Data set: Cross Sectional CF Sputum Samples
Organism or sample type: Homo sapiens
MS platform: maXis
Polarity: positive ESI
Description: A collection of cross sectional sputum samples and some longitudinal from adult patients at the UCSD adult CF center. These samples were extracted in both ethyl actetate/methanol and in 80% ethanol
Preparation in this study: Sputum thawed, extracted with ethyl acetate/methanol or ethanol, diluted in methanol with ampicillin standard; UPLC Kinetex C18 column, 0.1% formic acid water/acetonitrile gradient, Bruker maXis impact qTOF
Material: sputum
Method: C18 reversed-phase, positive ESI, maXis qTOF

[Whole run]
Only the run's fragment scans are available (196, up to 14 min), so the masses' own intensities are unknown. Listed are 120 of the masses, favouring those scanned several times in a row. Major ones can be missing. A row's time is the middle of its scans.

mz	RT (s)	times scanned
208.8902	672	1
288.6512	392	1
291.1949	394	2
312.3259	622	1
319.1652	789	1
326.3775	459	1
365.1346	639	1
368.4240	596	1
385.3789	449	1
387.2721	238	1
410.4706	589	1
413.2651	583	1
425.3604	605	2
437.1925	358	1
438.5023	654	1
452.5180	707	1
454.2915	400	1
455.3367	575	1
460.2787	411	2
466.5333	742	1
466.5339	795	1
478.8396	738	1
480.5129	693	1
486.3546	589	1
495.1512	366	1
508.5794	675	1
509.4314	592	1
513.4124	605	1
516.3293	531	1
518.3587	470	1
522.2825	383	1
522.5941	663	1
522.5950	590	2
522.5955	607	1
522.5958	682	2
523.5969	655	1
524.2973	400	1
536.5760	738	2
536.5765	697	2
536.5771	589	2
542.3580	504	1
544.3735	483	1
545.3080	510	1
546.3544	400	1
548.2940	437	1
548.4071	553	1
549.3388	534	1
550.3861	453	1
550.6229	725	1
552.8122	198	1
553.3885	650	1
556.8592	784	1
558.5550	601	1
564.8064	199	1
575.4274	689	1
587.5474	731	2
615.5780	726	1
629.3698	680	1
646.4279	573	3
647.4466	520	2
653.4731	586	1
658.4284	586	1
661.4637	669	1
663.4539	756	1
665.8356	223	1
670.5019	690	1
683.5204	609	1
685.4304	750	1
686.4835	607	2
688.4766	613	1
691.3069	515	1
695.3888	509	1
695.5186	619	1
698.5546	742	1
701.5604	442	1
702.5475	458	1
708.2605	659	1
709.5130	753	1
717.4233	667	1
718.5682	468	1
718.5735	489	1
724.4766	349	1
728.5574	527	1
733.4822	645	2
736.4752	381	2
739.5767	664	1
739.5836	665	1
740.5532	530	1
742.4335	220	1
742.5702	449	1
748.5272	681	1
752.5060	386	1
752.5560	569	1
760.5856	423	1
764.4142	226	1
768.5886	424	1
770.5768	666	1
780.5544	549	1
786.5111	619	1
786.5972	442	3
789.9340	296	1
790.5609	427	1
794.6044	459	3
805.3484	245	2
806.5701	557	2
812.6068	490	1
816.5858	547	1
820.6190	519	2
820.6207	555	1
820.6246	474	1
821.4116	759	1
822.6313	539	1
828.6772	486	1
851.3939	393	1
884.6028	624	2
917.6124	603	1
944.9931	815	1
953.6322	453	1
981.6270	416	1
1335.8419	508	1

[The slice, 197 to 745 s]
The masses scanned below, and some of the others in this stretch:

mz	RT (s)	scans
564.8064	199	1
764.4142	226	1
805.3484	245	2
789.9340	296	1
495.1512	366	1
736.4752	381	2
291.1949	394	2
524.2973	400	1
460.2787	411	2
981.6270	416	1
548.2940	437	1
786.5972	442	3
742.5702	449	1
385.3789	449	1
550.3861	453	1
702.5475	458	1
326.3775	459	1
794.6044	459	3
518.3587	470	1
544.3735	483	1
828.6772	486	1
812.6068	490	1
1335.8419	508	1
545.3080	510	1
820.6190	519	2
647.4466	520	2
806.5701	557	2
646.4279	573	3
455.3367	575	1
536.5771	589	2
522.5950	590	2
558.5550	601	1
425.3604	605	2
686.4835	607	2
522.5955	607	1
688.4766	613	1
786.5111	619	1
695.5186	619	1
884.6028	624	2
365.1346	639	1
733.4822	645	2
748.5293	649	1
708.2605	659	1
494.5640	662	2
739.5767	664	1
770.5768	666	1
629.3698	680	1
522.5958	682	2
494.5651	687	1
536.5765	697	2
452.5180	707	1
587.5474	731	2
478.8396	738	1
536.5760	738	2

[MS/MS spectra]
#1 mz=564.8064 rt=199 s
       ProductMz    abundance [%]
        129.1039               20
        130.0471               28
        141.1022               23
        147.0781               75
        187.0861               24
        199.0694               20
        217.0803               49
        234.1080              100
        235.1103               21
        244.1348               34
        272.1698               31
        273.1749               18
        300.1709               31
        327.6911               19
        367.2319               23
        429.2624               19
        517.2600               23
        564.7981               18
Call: Unassigned.

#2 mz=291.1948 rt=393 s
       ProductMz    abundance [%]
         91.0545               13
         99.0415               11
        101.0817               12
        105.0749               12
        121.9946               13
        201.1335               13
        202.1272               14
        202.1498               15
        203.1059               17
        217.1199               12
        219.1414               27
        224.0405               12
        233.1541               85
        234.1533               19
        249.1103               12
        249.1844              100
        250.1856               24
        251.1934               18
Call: Composition C18H27O3+; not identified further. Much of the strong signal is not assigned to this ion.

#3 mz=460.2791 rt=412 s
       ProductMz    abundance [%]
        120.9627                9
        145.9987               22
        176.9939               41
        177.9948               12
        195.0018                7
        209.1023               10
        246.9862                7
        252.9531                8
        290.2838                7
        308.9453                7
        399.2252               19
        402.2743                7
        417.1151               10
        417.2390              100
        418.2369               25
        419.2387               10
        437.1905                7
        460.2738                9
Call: C21H44NNaO6P+; most likely C21H44NO6P as [M+Na]+. No structure assigned.
Annotated peaks:
  417.2390 C19H39NaO6P+ (loss of C2H5N)
  399.2252 C19H37NaO5P+ (loss of C2H7NO)
  195.0018 C3H9NaO6P+
  145.9987 C2H6NNaO3P+

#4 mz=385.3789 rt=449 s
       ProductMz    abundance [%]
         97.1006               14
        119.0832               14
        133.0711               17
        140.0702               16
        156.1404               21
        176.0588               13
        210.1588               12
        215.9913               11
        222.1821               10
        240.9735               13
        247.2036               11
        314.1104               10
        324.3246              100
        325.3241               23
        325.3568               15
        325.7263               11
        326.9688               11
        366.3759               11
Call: Ion formula probably C23H49N2O2+.

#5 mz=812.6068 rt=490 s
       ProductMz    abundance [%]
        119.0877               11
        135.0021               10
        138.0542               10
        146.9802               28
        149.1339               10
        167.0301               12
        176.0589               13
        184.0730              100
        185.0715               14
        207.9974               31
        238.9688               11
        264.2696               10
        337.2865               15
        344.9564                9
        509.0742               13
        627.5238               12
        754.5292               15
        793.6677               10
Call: Ion formula probably C46H85NO8P+. The selected precursor is its M+2 isotope peak.

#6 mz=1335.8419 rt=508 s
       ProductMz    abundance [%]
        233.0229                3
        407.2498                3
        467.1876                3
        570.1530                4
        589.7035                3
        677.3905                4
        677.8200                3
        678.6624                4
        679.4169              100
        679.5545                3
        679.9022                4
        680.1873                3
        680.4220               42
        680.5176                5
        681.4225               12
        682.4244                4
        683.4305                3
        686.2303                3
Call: Ion formula probably C78H120NaO16+. This ion alone may not settle the call. Much of the strong signal is not assigned to this ion.

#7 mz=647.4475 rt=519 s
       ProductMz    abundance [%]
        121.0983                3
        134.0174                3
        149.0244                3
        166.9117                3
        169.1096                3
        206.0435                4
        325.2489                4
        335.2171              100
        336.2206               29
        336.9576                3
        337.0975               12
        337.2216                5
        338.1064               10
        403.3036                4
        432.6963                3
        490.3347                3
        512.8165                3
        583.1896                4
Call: Ion formula probably C36H64NaO8+.
Annotated peaks:
  403.3036 C22H43O6+
  335.2171 C18H32NaO4+

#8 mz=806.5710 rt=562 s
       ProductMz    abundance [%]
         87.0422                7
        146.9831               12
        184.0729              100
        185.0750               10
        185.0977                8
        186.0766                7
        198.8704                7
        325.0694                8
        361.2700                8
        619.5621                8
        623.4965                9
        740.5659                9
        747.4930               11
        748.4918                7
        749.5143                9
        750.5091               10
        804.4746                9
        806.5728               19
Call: Probably PC 38:6, C46H80NO8P, as [M+H]+.
Annotated peaks:
  806.5728 C46H81NO8P+ (precursor)
  750.5091 C42H73NO8P+ (loss of C4H8)
  749.5143 C43H74O8P+ (loss of C3H7N)
  748.4918 C42H71NO8P+ (loss of C4H10)
  747.4930 C43H72O8P+ (loss of C3H9N)
  619.5621 C40H75O4+
  184.0729 C5H15NO4P+
  146.9831 C4H4O4P+

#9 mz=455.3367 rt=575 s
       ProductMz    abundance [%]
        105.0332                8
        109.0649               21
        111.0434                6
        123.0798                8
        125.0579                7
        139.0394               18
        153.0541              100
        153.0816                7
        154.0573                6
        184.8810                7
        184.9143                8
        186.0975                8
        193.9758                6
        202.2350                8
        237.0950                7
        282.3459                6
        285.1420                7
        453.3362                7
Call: Tentatively CN(C)CCNC(=O)C(C)(C)NC(=O)c1cc2c(n(CC3CCCCC3)c1=O)CCCCCC2 or a related isomer (C27H44N4O3, [M+H-H2O]+).
Annotated peaks:
  153.0541 C6H7N3O2+•
  123.0798 C8H11O+
  111.0434 C6H7O2+
  109.0649 C7H9O+
  105.0332 C7H5O+
Possible structures for C27H44N4O3 [M+H-H2O]+ (probability):
  0.19 CN(C)CCNC(=O)C(C)(C)NC(=O)c1cc2c(n(CC3CCCCC3)c1=O)CCCCCC2
  0.81 none of these

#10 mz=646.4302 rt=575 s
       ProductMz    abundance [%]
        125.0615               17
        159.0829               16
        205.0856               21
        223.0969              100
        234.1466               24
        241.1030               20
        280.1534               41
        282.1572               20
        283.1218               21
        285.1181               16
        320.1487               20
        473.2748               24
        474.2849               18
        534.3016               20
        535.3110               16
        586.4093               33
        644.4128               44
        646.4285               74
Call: Ion formula probably C37H60NO8+.
Annotated peaks:
  646.4285 C37H60NO8+ (precursor)
  586.4093 C35H56NO6+ (loss of C2H4O2)
  535.3110 C29H45NO8+•
  474.2849 C27H40NO6+
  473.2748 C27H39NO6+•
  320.1487 C17H22NO5+
  283.1218 C17H17NO3+•
  280.1534 C15H22NO4+
  223.0969 C12H15O4+
  205.0856 C12H13O3+

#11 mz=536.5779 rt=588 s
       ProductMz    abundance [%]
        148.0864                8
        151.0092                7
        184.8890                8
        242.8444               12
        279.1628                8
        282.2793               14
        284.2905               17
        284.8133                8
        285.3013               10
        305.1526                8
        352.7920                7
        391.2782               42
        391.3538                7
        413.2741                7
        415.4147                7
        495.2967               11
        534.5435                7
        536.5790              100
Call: Ion formula probably C36H74NO+. A better scan would help confirm this.

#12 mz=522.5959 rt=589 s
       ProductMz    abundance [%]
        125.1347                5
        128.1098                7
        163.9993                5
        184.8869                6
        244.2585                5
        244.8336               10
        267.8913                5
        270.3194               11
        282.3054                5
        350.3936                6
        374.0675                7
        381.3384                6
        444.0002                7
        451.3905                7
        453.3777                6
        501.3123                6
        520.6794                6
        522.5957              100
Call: Ion formula probably C36H76N+.

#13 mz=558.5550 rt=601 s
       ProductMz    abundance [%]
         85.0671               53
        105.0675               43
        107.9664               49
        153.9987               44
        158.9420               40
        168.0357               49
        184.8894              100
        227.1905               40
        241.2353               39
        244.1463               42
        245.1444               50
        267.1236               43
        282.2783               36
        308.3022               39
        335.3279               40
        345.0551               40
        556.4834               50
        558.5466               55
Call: Ion formula probably C36H73NNaO+. This ion alone may not settle the call.

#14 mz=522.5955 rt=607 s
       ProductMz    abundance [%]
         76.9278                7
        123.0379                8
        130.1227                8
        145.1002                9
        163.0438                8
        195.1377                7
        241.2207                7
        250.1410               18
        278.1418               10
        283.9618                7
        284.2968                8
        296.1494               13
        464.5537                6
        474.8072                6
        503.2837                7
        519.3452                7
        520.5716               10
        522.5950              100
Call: Ion formula probably C36H76N+.

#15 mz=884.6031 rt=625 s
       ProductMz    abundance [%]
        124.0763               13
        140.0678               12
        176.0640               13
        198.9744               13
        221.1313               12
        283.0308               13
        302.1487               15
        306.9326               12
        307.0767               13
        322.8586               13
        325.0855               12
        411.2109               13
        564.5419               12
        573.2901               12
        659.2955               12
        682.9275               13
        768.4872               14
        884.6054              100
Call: Composition C46H87NNaO13+; not identified further. This ion alone may not settle the call.

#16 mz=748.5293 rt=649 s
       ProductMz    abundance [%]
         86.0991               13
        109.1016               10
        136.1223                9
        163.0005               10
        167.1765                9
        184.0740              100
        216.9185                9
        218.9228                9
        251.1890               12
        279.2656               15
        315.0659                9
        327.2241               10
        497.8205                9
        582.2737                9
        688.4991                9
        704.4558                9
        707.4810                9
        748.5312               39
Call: Ion formula probably C43H75NO7P+. Class: Glycerophospholipids.
Annotated peaks:
  748.5312 C43H75NO7P+ (precursor)
  251.1890 C15H25NO2+•
  184.0740 C5H15NO4P+
  163.0005 CH8O7P+
  109.1016 C8H13+

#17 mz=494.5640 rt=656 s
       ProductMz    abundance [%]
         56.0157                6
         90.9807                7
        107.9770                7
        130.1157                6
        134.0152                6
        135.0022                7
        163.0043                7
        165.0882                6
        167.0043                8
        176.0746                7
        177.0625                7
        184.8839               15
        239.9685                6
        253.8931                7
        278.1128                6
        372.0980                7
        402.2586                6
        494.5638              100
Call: Ion formula probably C34H72N+. A better scan would help confirm this.

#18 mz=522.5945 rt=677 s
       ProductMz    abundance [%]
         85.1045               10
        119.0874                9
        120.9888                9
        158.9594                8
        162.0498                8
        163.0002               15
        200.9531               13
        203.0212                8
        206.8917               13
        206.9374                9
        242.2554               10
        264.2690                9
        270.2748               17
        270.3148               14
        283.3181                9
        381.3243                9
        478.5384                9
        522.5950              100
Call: Ion formula probably C36H76N+. A better scan would help confirm this.

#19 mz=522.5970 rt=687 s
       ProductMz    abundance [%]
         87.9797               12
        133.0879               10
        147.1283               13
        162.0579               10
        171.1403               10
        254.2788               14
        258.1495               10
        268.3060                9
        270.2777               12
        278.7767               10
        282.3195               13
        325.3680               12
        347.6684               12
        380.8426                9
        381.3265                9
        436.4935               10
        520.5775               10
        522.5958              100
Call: Ion formula probably C36H76N+.

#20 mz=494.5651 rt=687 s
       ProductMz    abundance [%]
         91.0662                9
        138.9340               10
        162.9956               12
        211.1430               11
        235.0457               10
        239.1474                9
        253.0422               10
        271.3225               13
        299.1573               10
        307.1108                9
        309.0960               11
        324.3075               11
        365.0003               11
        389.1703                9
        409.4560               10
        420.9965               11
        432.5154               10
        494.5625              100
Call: Ion formula probably C34H72N+.

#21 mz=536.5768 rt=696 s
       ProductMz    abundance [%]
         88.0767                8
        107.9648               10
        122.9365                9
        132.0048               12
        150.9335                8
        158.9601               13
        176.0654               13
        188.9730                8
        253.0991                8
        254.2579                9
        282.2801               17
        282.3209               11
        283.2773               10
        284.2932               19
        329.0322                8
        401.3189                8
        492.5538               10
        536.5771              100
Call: Ion formula probably C36H74NO+. A better scan would help confirm this.

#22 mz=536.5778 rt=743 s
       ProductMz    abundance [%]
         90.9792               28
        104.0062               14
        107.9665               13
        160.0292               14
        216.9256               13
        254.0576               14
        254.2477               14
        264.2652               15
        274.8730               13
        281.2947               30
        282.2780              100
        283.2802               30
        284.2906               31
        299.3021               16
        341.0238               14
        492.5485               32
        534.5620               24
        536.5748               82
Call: Ion formula probably C36H74NO+. A better scan would help confirm this. Much of the strong signal is not assigned to this ion.

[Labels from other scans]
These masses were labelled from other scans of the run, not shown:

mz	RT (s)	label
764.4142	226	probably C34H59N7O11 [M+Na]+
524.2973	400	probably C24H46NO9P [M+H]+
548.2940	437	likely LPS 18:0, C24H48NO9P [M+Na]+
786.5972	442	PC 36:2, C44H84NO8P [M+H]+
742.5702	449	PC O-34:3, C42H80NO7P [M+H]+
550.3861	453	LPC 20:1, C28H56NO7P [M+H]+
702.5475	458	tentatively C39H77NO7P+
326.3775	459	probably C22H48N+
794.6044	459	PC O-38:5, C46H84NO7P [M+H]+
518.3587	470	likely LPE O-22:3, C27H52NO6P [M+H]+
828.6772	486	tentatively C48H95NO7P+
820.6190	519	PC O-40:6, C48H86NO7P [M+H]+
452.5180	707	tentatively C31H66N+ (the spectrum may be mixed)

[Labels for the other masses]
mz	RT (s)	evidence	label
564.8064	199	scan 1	unknown
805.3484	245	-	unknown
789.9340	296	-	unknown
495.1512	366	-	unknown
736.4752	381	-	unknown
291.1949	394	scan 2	probably C18H27O3+ (the spectrum may be mixed)
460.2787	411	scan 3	probably C21H44NO6P [M+Na]+
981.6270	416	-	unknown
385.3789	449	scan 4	tentatively C23H49N2O2+
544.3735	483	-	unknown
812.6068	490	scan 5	perhaps an isotope peak of C46H85NO8P+
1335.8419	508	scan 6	tentatively C78H120NaO16+ (the spectrum may be mixed)
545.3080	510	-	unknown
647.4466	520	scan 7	tentatively C36H64NaO8+
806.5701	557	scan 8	likely PC 38:6, C46H80NO8P [M+H]+
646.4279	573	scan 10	tentatively C37H60NO8+
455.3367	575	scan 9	tentatively CN(C)CCNC(=O)C(C)(C)NC(=O)c1cc2c(n(CC3CCCCC3)c1=O)CCCCCC2 or an isomer, C27H44N4O3 [M+H-H2O]+
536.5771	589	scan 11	tentatively C36H74NO+
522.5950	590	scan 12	tentatively C36H76N+
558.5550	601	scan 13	tentatively C36H73NNaO+
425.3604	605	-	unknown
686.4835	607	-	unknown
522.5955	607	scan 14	tentatively C36H76N+
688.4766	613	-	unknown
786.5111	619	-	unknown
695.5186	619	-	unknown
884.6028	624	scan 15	probably C46H87NNaO13+
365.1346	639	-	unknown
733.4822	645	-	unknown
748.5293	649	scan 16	tentatively C43H75NO7P+
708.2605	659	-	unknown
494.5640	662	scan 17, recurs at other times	tentatively C34H72N+ (perhaps background, or a peak's tail)
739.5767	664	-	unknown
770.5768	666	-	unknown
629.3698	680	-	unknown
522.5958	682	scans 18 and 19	tentatively C36H76N+
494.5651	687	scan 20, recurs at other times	tentatively C34H72N+ (perhaps background, or a peak's tail)
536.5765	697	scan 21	tentatively C36H74NO+
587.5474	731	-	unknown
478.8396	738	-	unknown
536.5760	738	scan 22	tentatively C36H74NO+ (the spectrum may be mixed)